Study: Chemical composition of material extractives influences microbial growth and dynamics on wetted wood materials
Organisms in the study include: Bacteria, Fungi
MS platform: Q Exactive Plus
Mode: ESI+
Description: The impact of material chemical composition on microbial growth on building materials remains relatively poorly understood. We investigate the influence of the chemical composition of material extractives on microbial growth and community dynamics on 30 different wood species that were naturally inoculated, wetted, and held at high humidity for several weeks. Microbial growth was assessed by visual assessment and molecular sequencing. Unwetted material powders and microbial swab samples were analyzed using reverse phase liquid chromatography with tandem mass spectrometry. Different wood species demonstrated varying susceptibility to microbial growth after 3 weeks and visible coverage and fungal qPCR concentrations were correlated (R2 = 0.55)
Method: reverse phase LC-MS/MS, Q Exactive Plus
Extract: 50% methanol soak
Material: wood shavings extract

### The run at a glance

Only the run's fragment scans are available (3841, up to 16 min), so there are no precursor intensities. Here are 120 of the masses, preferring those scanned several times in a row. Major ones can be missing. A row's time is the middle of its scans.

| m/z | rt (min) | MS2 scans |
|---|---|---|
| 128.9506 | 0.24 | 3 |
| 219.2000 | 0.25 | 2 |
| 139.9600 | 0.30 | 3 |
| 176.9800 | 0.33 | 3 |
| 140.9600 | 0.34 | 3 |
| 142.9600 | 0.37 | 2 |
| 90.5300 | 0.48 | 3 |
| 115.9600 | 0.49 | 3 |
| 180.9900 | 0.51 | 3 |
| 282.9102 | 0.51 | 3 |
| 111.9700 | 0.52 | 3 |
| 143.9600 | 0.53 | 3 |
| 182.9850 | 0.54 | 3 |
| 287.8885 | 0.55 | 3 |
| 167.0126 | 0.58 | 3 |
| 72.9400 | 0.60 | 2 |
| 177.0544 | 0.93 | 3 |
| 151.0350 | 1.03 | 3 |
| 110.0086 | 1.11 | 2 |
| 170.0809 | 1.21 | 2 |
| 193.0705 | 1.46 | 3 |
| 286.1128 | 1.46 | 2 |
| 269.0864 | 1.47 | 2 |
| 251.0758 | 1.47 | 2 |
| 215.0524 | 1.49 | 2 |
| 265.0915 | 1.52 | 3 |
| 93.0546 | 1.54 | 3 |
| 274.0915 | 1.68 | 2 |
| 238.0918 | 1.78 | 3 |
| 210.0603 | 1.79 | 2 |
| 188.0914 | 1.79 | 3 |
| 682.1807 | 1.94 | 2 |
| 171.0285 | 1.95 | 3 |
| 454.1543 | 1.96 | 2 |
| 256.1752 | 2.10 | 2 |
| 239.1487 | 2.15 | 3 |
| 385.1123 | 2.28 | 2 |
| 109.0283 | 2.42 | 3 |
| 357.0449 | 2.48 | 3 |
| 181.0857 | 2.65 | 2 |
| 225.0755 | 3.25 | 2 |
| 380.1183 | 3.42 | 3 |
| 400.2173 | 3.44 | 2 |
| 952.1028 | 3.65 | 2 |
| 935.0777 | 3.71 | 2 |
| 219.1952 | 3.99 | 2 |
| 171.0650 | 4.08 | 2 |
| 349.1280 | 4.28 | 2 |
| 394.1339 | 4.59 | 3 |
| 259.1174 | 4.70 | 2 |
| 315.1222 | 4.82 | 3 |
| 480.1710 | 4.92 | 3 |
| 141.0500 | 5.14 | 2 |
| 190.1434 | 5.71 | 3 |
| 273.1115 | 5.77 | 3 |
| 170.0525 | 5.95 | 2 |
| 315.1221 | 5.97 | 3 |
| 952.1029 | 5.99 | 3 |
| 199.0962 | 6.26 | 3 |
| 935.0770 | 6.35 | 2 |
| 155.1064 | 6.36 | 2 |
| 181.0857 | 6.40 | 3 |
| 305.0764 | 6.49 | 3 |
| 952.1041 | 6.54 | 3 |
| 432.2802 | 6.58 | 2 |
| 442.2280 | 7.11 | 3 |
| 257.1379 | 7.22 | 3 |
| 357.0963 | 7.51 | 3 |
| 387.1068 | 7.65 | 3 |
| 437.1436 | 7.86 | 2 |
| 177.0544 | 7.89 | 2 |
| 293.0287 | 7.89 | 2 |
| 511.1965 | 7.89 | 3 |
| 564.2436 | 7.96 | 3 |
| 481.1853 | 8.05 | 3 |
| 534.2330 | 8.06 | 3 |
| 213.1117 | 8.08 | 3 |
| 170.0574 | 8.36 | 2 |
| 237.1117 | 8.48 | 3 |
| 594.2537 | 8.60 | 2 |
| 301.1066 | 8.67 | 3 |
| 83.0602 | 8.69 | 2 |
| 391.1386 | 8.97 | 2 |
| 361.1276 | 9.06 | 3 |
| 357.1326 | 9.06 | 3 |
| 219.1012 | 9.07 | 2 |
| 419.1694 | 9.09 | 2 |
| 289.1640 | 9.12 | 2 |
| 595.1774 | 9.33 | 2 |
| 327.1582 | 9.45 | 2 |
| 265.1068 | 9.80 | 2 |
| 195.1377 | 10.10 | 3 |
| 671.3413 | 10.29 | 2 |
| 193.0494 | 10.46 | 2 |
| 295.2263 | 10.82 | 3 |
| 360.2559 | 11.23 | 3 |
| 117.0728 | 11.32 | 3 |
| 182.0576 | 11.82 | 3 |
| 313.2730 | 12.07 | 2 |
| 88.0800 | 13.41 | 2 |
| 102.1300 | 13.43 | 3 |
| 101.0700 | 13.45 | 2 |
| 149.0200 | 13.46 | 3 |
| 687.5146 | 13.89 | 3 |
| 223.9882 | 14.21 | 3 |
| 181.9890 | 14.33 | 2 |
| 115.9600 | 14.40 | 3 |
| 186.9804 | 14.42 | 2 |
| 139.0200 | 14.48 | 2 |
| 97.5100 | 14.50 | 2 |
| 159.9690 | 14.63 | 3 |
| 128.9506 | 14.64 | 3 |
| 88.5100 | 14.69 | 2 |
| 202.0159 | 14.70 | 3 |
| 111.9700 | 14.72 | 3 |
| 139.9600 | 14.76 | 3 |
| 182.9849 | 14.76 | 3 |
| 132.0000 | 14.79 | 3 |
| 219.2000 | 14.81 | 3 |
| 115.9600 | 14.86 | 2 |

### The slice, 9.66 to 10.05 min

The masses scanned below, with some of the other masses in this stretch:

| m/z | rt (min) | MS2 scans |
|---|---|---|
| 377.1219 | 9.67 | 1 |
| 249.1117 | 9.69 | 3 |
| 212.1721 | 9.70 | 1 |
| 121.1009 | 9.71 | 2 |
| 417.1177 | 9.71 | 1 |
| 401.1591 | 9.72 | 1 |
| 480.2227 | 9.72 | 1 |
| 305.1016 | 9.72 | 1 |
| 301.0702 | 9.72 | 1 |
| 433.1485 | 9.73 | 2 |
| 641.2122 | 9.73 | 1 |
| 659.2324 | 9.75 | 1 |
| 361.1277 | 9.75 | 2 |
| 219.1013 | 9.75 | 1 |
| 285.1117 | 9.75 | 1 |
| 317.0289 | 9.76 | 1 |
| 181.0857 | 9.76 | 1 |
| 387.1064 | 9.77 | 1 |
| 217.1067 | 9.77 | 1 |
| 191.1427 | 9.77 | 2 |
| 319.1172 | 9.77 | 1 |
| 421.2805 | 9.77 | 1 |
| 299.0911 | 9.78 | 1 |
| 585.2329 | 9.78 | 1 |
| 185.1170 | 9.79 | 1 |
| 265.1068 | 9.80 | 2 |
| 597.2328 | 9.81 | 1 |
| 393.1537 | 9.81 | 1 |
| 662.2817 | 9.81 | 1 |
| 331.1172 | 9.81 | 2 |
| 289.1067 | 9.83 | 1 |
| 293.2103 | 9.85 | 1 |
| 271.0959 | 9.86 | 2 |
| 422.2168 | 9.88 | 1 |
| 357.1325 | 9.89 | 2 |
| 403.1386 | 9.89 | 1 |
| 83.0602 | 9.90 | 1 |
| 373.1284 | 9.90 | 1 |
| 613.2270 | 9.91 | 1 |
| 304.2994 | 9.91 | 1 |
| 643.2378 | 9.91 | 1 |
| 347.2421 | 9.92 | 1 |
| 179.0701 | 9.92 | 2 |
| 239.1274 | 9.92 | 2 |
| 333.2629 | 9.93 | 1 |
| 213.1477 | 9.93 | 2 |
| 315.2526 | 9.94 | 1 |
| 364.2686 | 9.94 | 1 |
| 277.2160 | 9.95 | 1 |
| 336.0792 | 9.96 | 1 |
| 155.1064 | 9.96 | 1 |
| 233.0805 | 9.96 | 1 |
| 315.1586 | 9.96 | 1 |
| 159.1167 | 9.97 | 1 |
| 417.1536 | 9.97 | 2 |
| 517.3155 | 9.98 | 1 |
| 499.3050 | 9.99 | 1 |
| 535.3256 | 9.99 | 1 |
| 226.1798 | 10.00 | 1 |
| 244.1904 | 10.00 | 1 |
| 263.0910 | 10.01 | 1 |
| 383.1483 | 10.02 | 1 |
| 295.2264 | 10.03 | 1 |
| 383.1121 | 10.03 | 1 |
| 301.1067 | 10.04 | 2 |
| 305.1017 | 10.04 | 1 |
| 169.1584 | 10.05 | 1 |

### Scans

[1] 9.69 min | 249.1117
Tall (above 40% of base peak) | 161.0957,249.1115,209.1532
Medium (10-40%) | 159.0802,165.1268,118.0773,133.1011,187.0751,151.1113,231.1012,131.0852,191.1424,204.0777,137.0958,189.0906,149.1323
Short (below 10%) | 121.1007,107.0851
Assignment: Ion formula C14H17O4+; adduct and structure open. (p = 1.00).
Peak assignments: 249.1115: C14H17O4+ (precursor) | 231.1012: C14H15O3+ | 204.0777: C12H12O3+• | 189.0906: C12H13O2+ | 187.0751: C12H11O2+ | 165.1268: C11H17O+ | 161.0957: C11H13O+ | 159.0802: C11H11O+ | 151.1113: C10H15O+ | 149.1323: C11H17+ | 137.0958: C9H13O+ | 133.1011: C10H13+ | 131.0852: C10H11+ | 121.1007: C9H13+ | 118.0773: C9H10+• | 107.0851: C8H11+

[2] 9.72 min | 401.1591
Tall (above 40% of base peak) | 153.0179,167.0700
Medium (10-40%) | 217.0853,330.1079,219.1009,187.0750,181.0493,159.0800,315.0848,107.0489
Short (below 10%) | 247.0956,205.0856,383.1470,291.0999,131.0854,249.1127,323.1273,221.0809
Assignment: Ion formula C22H25O7+; adduct and structure open. (p = 0.95).
Peak assignments: 383.1470: C22H23O6+ | 330.1079: C18H18O6+• | 323.1273: C20H19O4+ | 315.0848: C17H15O6+ | 291.0999: C19H15O3+ | 249.1127: C14H17O4+ | 247.0956: C14H15O4+ | 221.0809: C12H13O4+ | 219.1009: C13H15O3+ | 217.0853: C13H13O3+ | 205.0856: C12H13O3+ | 187.0750: C12H11O2+ | 181.0493: C9H9O4+ | 167.0700: C9H11O3+ | 159.0800: C11H11O+ | 153.0179: C7H5O4+ | 131.0854: C10H11+ | 107.0489: C7H7O+
Possible structures (probability): 21% syringaresinol, COc1cc(C2OCC3C(c4cc(OC)c(O)c(OC)c4)OCC23)cc(OC)c1O as [M+H-H2O]+ | 5% C=C1C(=C)C(c2cc(OC)c(O)c(OC)c2)OC1c1cc(OC)c(O)c(OC)c1 as [M+H]+ | 74% something else

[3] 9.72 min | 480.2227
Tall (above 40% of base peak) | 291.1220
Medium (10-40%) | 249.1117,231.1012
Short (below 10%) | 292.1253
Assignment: Likely formula C24H30O9 ([M+NH4]+, ion C24H34NO9+). (p = 0.79).
Peak assignments: 291.1220: C16H19O5+ | 249.1117: C14H17O4+ | 231.1012: C14H15O3+
Possible structures for C24H30O9 [M+NH4]+ (probability): 12% COc1cc(C2c3c(cc(OC)c(O)c3OC)CC(COC(C)=O)C2CO)cc(OC)c1O (in silico) | 4% COc1cc(C2c3c(cc(OC)c(O)c3OC)CC(CO)C2COC(C)=O)cc(OC)c1O (in silico) | 84% something else

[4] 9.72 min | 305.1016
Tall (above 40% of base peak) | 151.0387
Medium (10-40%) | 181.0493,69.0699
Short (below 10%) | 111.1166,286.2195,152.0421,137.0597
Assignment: Likely formula C16H16O6 ([M+H]+, ion C16H17O6+). (p = 0.99).
Peak assignments: 181.0493: C9H9O4+ | 151.0387: C8H7O3+ | 69.0699: C5H9+

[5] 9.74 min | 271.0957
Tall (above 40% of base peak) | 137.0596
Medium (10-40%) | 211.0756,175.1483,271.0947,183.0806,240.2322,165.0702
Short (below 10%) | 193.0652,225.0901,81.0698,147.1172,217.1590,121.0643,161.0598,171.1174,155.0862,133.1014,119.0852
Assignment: Ion formula C16H15O4+; adduct and structure open. (p = 1.00).
Peak assignments: 271.0947: C16H15O4+ (precursor) | 225.0901: C15H13O2+ | 211.0756: C14H11O2+ | 193.0652: C14H9O+ | 183.0806: C13H11O+ | 171.1174: C13H15+ | 165.0702: C13H9+ | 161.0598: C10H9O2+ | 155.0862: C12H11+ | 137.0596: C8H9O2+ | 121.0643: C8H9O+ | 119.0852: C9H11+ | 81.0698: C6H9+

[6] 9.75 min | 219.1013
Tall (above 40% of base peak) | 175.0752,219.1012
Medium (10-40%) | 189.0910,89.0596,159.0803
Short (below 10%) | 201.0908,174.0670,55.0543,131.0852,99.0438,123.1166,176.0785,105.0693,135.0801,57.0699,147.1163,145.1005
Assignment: Ion formula C13H15O3+; adduct and structure open. This scan alone may not settle the call. (p = 0.98).
Peak assignments: 219.1012: C13H15O3+ (precursor) | 201.0908: C13H13O2+ | 189.0910: C12H13O2+ | 175.0752: C11H11O2+ | 159.0803: C11H11O+ | 131.0852: C10H11+ | 99.0438: C5H7O2+ | 55.0543: C4H7+

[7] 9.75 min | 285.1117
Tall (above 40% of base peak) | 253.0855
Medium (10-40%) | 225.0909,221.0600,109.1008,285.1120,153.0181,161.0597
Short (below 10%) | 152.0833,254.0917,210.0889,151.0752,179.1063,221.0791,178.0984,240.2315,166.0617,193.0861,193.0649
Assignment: Ion formula C17H17O4+; adduct and structure open. (p = 0.99).
Peak assignments: 285.1120: C17H17O4+ (precursor) | 253.0855: C16H13O3+ | 225.0909: C15H13O2+ | 221.0600: C15H9O2+ | 161.0597: C10H9O2+ | 153.0181: C7H5O4+ | 151.0752: C9H11O2+

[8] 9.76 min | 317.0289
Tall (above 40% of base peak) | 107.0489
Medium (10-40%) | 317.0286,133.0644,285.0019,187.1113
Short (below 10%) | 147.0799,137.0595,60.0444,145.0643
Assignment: Precursor loses CH4O to 285.0019. Fragments with one fitting formula: 60.0444 C2H6NO+. Ranked ion formulas (unconfirmed): C16H13O3S2+, score 0.10. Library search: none.

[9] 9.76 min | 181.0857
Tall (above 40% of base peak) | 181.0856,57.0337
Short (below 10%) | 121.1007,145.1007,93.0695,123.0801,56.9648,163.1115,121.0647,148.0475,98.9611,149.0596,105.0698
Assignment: Ion formula C10H13O3+; adduct and structure open. (p = 1.00).
Peak assignments: 181.0856: C10H13O3+ (precursor) | 123.0801: C8H11O+ | 121.0647: C8H9O+ | 93.0695: C7H9+ | 57.0337: C3H5O+

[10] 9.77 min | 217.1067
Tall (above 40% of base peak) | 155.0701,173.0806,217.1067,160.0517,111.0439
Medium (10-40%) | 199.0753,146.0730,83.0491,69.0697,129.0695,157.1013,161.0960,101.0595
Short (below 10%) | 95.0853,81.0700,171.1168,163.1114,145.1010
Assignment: Ion formula C10H17O5+; adduct and structure open. (p = 0.99).
Peak assignments: 217.1067: C10H17O5+ (precursor) | 173.0806: C8H13O4+ | 155.0701: C8H11O3+ | 146.0730: C10H10O+• | 111.0439: C6H7O2+ | 101.0595: C5H9O2+ | 95.0853: C7H11+ | 83.0491: C5H7O+ | 81.0700: C6H9+ | 69.0697: C5H9+

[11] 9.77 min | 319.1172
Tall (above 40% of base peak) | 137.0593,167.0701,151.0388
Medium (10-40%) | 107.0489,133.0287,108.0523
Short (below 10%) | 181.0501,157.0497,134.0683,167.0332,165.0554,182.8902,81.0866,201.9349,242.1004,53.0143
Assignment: Likely formula C17H18O6 ([M+H]+, ion C17H19O6+). (p = 0.96).
Peak assignments: 181.0501: C9H9O4+ | 167.0701: C9H11O3+ | 167.0332: C8H7O4+ | 157.0497: C7H9O4+ | 151.0388: C8H7O3+ | 137.0593: C8H9O2+ | 133.0287: C8H5O2+ | 107.0489: C7H7O+

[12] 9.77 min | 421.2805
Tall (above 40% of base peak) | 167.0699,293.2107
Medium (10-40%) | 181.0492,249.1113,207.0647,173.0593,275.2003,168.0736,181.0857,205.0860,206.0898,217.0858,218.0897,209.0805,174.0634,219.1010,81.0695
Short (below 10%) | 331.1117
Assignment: Fragments with one fitting formula: 81.0695 C6H9+. Ranked ion formulas (unconfirmed): C22H37N4O4+, score 0.24. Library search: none.

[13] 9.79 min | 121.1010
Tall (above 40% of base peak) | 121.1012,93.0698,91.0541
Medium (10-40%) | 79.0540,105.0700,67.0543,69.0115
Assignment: Ion formula C9H13+; adduct and structure open. (p = 1.00).
Peak assignments: 121.1012: C9H13+ (precursor) | 105.0700: C8H9+ | 93.0698: C7H9+ | 91.0541: C7H7+ | 79.0540: C6H7+ | 67.0543: C5H7+

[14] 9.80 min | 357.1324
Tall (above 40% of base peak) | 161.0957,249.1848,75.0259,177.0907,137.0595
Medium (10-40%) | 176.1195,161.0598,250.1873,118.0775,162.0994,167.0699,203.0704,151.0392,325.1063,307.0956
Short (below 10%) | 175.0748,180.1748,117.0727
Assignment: Ion formula C20H21O6+; adduct and structure open. (p = 0.94).
Peak assignments: 325.1063: C19H17O5+ | 307.0956: C19H15O4+ | 203.0704: C12H11O3+ | 177.0907: C11H13O2+ | 176.1195: C12H16O+• | 175.0748: C11H11O2+ | 167.0699: C9H11O3+ | 161.0957: C11H13O+ | 161.0598: C10H9O2+ | 151.0392: C8H7O3+ | 137.0595: C8H9O2+ | 118.0775: C9H10+•
Possible structures (probability): 8% Pluviatilol, COc1cc(C2OCC3C(c4ccc5c(c4)OCO5)OCC23)ccc1O as [M+H]+ | 4% 6-hydroxypinoresinol, COc1cc(C2OCC3C2COC3(O)c2ccc(O)c(OC)c2)ccc1O as [M+H-H2O]+ | 4% Balanophonin, COc1cc(C2Oc3c(OC)cc(C=CC=O)cc3C2CO)ccc1O as [M+H]+ | 84% something else

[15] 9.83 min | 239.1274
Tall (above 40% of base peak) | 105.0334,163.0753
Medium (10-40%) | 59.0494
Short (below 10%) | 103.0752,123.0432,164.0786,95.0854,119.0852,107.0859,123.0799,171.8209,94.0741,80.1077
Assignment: Likely formula C13H18O4 ([M+H]+, ion C13H19O4+). (p = 0.97).
Peak assignments: 163.0753: C10H11O2+ | 123.0799: C8H11O+ | 123.0432: C7H7O2+ | 119.0852: C9H11+ | 107.0859: C8H11+ | 105.0334: C7H5O+ | 103.0752: C5H11O2+ | 95.0854: C7H11+ | 59.0494: C3H7O+
Possible structures for C13H18O4 [M+H]+ (probability): 14% 2-[2-(2-methoxyethoxy)ethoxy]-1-phenylethanone, COCCOCCOCC(=O)c1ccccc1 | 9% 1-(2-hydroxypropoxy)propan-2-yl benzoate, CC(O)COCC(C)OC(=O)c1ccccc1 | 77% something else

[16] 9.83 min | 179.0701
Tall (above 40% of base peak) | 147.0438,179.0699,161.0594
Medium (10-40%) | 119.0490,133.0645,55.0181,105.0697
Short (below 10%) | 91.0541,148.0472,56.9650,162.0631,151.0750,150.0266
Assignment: Putatively Coniferyl aldehyde (C10H10O3, [M+H]+): COc1cc(C=CC=O)ccc1O.
Peak assignments: 179.0699: C10H11O3+ (precursor) | 161.0594: C10H9O2+ | 151.0750: C9H11O2+ | 147.0438: C9H7O2+ coumaroyl acylium | 133.0645: C9H9O+ | 119.0490: C8H7O+ | 105.0697: C8H9+ | 91.0541: C7H7+ benzyl/tropylium | 55.0181: C3H3O+

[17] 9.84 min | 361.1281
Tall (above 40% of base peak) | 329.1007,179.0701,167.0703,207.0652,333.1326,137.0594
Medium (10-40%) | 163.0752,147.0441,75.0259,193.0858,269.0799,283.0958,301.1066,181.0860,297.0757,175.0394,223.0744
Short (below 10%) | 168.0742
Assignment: Ion formula C19H21O7+; adduct and structure open. (p = 0.98).
Peak assignments: 333.1326: C18H21O6+ | 329.1007: C18H17O6+ | 301.1066: C17H17O5+ | 297.0757: C17H13O5+ | 283.0958: C17H15O4+ | 269.0799: C16H13O4+ | 223.0744: C15H11O2+ | 207.0652: C11H11O4+ | 193.0858: C11H13O3+ | 181.0860: C10H13O3+ | 179.0701: C10H11O3+ | 175.0394: C10H7O3+ | 167.0703: C9H11O3+ | 163.0752: C10H11O2+ | 147.0441: C9H7O2+ | 137.0594: C8H9O2+

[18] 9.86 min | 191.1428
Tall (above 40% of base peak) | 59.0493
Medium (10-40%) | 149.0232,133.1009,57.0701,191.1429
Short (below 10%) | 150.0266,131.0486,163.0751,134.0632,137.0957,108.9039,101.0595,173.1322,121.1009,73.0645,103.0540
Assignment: Ion formula C13H19O+; adduct and structure open. (p = 0.99).
Peak assignments: 191.1429: C13H19O+ (precursor) | 173.1322: C13H17+ | 137.0957: C9H13O+ | 133.1009: C10H13+ | 121.1009: C9H13+ | 103.0540: C8H7+ | 73.0645: C4H9O+ | 59.0493: C3H7O+ | 57.0701: C4H9+

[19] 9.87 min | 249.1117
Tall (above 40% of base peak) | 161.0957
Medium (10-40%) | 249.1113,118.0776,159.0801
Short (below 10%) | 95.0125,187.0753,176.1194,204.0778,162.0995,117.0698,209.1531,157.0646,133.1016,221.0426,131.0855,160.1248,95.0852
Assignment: Ion formula C14H17O4+; adduct and structure open. (p = 0.99).
Peak assignments: 249.1113: C14H17O4+ (precursor) | 187.0753: C12H11O2+ | 161.0957: C11H13O+ | 159.0801: C11H11O+ | 118.0776: C9H10+• | 95.0125: C5H3O2+

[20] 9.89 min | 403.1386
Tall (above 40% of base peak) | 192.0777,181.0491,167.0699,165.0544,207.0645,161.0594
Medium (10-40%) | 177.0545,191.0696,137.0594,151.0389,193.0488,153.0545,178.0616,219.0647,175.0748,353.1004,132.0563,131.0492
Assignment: [M+H]+ of C21H22O8; a weak lead is Bilagrewin, COc1cc(C2Oc3cc(C=CC=O)cc(OC)c3OC2CO)cc(OC)c1O or something close to it. (p = 0.51).
Peak assignments: 353.1004: C20H17O6+ | 219.0647: C12H11O4+ | 207.0645: C11H11O4+ | 193.0488: C10H9O4+ | 192.0777: C11H12O3+• | 191.0696: C11H11O3+ | 181.0491: C9H9O4+ | 178.0616: C10H10O3+• | 177.0545: C10H9O3+ | 175.0748: C11H11O2+ | 167.0699: C9H11O3+ | 165.0544: C9H9O3+ | 161.0594: C10H9O2+ | 153.0545: C8H9O3+ | 151.0389: C8H7O3+ | 137.0594: C8H9O2+ | 132.0563: C9H8O+• | 131.0492: C9H7O+
Possible structures for C21H22O8 [M+H]+ (probability): 24% Bilagrewin, COc1cc(C2Oc3cc(C=CC=O)cc(OC)c3OC2CO)cc(OC)c1O | 76% something else

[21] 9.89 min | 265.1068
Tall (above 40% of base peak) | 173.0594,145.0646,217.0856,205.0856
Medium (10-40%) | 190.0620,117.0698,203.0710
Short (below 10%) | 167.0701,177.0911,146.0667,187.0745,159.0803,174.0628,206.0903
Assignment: Ion formula C14H17O5+; adduct and structure open. (p = 1.00).
Peak assignments: 217.0856: C13H13O3+ | 205.0856: C12H13O3+ | 203.0710: C12H11O3+ | 190.0620: C11H10O3+• | 187.0745: C12H11O2+ | 177.0911: C11H13O2+ | 173.0594: C11H9O2+ | 167.0701: C9H11O3+ | 159.0803: C11H11O+ | 145.0646: C10H9O+ | 117.0698: C9H9+

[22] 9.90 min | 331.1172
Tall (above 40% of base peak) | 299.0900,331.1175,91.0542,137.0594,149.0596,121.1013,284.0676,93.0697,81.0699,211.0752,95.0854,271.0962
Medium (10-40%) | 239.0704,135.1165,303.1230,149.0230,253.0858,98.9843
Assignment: Likely formula C18H18O6 ([M+H]+, ion C18H19O6+). (p = 0.71).
Peak assignments: 331.1175: C18H19O6+ (precursor) | 303.1230: C17H19O5+ | 299.0900: C17H15O5+ | 284.0676: C16H12O5+• | 271.0962: C16H15O4+ | 253.0858: C16H13O3+ | 239.0704: C15H11O3+ | 211.0752: C14H11O2+ | 149.0596: C9H9O2+ | 149.0230: C8H5O3+ | 137.0594: C8H9O2+ | 135.1165: C10H15+ | 121.1013: C9H13+ | 95.0854: C7H11+ | 93.0697: C7H9+ | 91.0542: C7H7+ | 81.0699: C6H9+

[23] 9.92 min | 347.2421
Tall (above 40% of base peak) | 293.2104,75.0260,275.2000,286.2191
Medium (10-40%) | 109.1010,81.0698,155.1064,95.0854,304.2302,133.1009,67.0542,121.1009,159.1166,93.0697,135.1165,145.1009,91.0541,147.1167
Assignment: Likely formula C18H34O6 ([M+H]+, ion C18H35O6+). (p = 0.99).
Peak assignments: 293.2104: C18H29O3+ | 275.2000: C18H27O2+ | 159.1166: C12H15+ | 155.1064: C9H15O2+ | 147.1167: C11H15+ | 145.1009: C11H13+ | 135.1165: C10H15+ | 133.1009: C10H13+ | 121.1009: C9H13+ | 109.1010: C8H13+ | 95.0854: C7H11+ | 93.0697: C7H9+ | 91.0541: C7H7+ | 81.0698: C6H9+ | 67.0542: C5H7+
Possible structures for C18H34O6 [M+H]+ (probability): 18% Phloionic acid, O=C(O)CCCCCCCC(O)C(O)CCCCCCCC(=O)O | 82% something else

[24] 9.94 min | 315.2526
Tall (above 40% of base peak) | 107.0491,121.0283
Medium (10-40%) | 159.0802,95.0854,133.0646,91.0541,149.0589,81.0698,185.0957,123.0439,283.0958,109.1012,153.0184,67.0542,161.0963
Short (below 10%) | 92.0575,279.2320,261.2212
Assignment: Ion formula probably C18H35O4+. (p = 0.84).
Peak assignments: 279.2320: C18H31O2+ | 261.2212: C18H29O+ | 161.0963: C11H13O+ | 133.0646: C9H9O+ | 123.0439: C7H7O2+ | 109.1012: C8H13+ | 107.0491: C7H7O+ | 95.0854: C7H11+ | 91.0541: C7H7+ | 81.0698: C6H9+ | 67.0542: C5H7+

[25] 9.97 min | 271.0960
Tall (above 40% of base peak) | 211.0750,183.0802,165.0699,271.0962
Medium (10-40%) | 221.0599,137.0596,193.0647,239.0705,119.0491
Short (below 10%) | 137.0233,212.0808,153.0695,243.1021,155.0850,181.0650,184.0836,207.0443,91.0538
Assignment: Ion formula C16H15O4+; adduct and structure open. (p = 1.00). Class: Stilbenes.
Peak assignments: 271.0962: C16H15O4+ (precursor) | 243.1021: C15H15O3+ | 239.0705: C15H11O3+ | 221.0599: C15H9O2+ | 211.0750: C14H11O2+ | 193.0647: C14H9O+ | 183.0802: C13H11O+ | 181.0650: C13H9O+ | 165.0699: C13H9+ | 155.0850: C12H11+ | 153.0695: C12H9+ | 137.0596: C8H9O2+ | 137.0233: C7H5O3+ | 119.0491: C8H7O+ | 91.0538: C7H7+

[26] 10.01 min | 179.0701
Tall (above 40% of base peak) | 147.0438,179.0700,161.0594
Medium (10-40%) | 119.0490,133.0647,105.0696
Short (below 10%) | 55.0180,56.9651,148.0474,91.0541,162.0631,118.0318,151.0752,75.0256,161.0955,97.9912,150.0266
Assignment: [M+H]+ of Coniferyl aldehyde (C10H10O3); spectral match. COc1cc(C=CC=O)ccc1O. Belongs to Benzenoids / Phenols.
Peak assignments: 179.0700: C10H11O3+ (precursor) | 161.0594: C10H9O2+ | 151.0752: C9H11O2+ | 147.0438: C9H7O2+ coumaroyl acylium | 133.0647: C9H9O+ | 119.0490: C8H7O+ | 105.0696: C8H9+ | 91.0541: C7H7+ benzyl/tropylium | 55.0180: C3H3O+

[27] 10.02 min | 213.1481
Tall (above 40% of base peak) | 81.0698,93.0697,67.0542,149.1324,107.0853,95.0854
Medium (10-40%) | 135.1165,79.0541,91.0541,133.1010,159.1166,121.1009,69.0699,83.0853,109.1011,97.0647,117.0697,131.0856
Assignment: Ion formula C12H21O3+; adduct and structure open. (p = 1.00).
Peak assignments: 159.1166: C12H15+ | 149.1324: C11H17+ | 135.1165: C10H15+ | 133.1010: C10H13+ | 131.0856: C10H11+ | 121.1009: C9H13+ | 117.0697: C9H9+ | 109.1011: C8H13+ | 107.0853: C8H11+ | 97.0647: C6H9O+ | 95.0854: C7H11+ | 93.0697: C7H9+ | 91.0541: C7H7+ | 83.0853: C6H11+ | 81.0698: C6H9+ | 79.0541: C6H7+ | 69.0699: C5H9+ | 67.0542: C5H7+

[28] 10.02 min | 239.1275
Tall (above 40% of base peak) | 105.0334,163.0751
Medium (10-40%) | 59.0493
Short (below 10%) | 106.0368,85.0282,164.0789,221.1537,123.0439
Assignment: Likely formula C13H18O4 ([M+H]+, ion C13H19O4+). (p = 0.95). Class: Benzene and substituted derivatives.
Peak assignments: 163.0751: C10H11O2+ | 105.0334: C7H5O+ | 85.0282: C4H5O2+ | 59.0493: C3H7O+

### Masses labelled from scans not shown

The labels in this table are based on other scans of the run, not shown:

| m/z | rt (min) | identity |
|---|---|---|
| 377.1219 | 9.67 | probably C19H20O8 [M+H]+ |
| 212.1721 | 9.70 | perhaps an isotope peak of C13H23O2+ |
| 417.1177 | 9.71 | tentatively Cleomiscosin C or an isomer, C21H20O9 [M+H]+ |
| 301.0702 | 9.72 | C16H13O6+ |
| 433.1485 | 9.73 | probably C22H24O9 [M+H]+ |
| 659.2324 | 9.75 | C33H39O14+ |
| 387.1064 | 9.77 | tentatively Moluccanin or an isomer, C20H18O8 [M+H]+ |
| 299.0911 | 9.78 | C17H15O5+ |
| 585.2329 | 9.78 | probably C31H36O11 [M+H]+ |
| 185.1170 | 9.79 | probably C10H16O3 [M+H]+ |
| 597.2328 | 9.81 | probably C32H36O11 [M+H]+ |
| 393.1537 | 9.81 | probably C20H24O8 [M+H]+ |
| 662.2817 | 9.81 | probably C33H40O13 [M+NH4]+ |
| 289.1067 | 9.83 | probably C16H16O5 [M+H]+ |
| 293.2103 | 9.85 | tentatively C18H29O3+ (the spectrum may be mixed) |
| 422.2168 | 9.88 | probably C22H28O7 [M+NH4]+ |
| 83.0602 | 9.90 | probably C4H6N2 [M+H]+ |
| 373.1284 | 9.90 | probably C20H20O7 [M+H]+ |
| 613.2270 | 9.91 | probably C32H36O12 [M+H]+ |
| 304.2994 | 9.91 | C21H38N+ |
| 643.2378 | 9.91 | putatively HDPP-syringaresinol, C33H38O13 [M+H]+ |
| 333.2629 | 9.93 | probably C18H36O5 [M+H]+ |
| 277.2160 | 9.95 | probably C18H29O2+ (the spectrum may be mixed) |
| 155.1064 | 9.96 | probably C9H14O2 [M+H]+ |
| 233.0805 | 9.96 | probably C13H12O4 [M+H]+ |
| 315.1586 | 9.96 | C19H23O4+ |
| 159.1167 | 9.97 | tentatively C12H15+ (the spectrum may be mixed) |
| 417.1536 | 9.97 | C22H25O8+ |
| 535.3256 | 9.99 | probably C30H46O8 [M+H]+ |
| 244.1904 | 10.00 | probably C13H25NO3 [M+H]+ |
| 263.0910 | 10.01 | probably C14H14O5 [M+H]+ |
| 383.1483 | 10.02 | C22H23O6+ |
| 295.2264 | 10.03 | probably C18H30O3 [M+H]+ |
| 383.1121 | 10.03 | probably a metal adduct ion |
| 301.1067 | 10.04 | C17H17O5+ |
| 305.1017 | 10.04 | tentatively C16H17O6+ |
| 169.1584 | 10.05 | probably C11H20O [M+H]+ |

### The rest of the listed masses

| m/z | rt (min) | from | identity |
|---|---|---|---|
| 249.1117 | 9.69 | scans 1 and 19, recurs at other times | C14H17O4+ (perhaps background, or a peak's tail) |
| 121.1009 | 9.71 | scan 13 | C9H13+ |
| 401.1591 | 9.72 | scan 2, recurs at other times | C22H25O7+ (perhaps background, or a peak's tail) |
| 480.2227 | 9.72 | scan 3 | probably C24H30O9 [M+NH4]+ |
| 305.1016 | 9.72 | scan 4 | probably C16H16O6 [M+H]+ |
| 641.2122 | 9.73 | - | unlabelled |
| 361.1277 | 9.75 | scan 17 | C19H21O7+ |
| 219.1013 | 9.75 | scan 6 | probably C13H15O3+ |
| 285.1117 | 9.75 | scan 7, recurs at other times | C17H17O4+ (perhaps background, or a peak's tail) |
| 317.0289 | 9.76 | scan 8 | unlabelled |
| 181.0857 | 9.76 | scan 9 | C10H13O3+ |
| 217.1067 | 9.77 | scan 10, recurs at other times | C10H17O5+ (perhaps background, or a peak's tail) |
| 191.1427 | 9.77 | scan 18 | C13H19O+ |
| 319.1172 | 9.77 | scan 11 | probably C17H18O6 [M+H]+ |
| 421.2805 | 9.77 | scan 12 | unlabelled |
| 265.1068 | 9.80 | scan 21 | C14H17O5+ |
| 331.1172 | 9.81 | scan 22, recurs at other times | probably C18H18O6 [M+H]+ (perhaps background, or a peak's tail) |
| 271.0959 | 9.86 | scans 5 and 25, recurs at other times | C16H15O4+ (perhaps background, or a peak's tail) |
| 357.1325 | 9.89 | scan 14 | C20H21O6+ |
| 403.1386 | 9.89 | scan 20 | tentatively Bilagrewin or an isomer, C21H22O8 [M+H]+ |
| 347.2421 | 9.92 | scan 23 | probably C18H34O6 [M+H]+ |
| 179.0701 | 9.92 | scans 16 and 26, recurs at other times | putatively Coniferyl aldehyde, C10H10O3 [M+H]+ (perhaps background, or a peak's tail) |
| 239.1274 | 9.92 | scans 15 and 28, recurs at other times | probably C13H18O4 [M+H]+ (perhaps background, or a peak's tail) |
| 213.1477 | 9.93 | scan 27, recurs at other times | C12H21O3+ (perhaps background, or a peak's tail) |
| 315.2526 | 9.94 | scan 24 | tentatively C18H35O4+ |
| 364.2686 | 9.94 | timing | probably [M+NH4]+ of the molecule that gives 347.2421 (C18H34O6) |
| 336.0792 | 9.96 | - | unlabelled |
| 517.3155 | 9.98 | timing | probably [M+H-H2O]+ of the molecule that gives 535.3256 (C30H46O8) |
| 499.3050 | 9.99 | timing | probably [M+H-2H2O]+ of the molecule that gives 535.3256 (C30H46O8) |
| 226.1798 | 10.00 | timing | probably [M+H-H2O]+ of the molecule that gives 244.1904 (C13H25NO3) |

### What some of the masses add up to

- At 9.92 min, 2 masses probably come from one molecule, C18H34O6: 347.2421 [M+H]+ and 364.2686 [M+NH4]+.
- At 9.99 min, 3 masses probably come from one molecule, C30H46O8: 535.3256 [M+H]+, 517.3155 [M+H-H2O]+ and 499.3050 [M+H-2H2O]+.
- At 10.00 min, 2 masses probably come from one molecule, C13H25NO3: 244.1904 [M+H]+ and 226.1798 [M+H-H2O]+.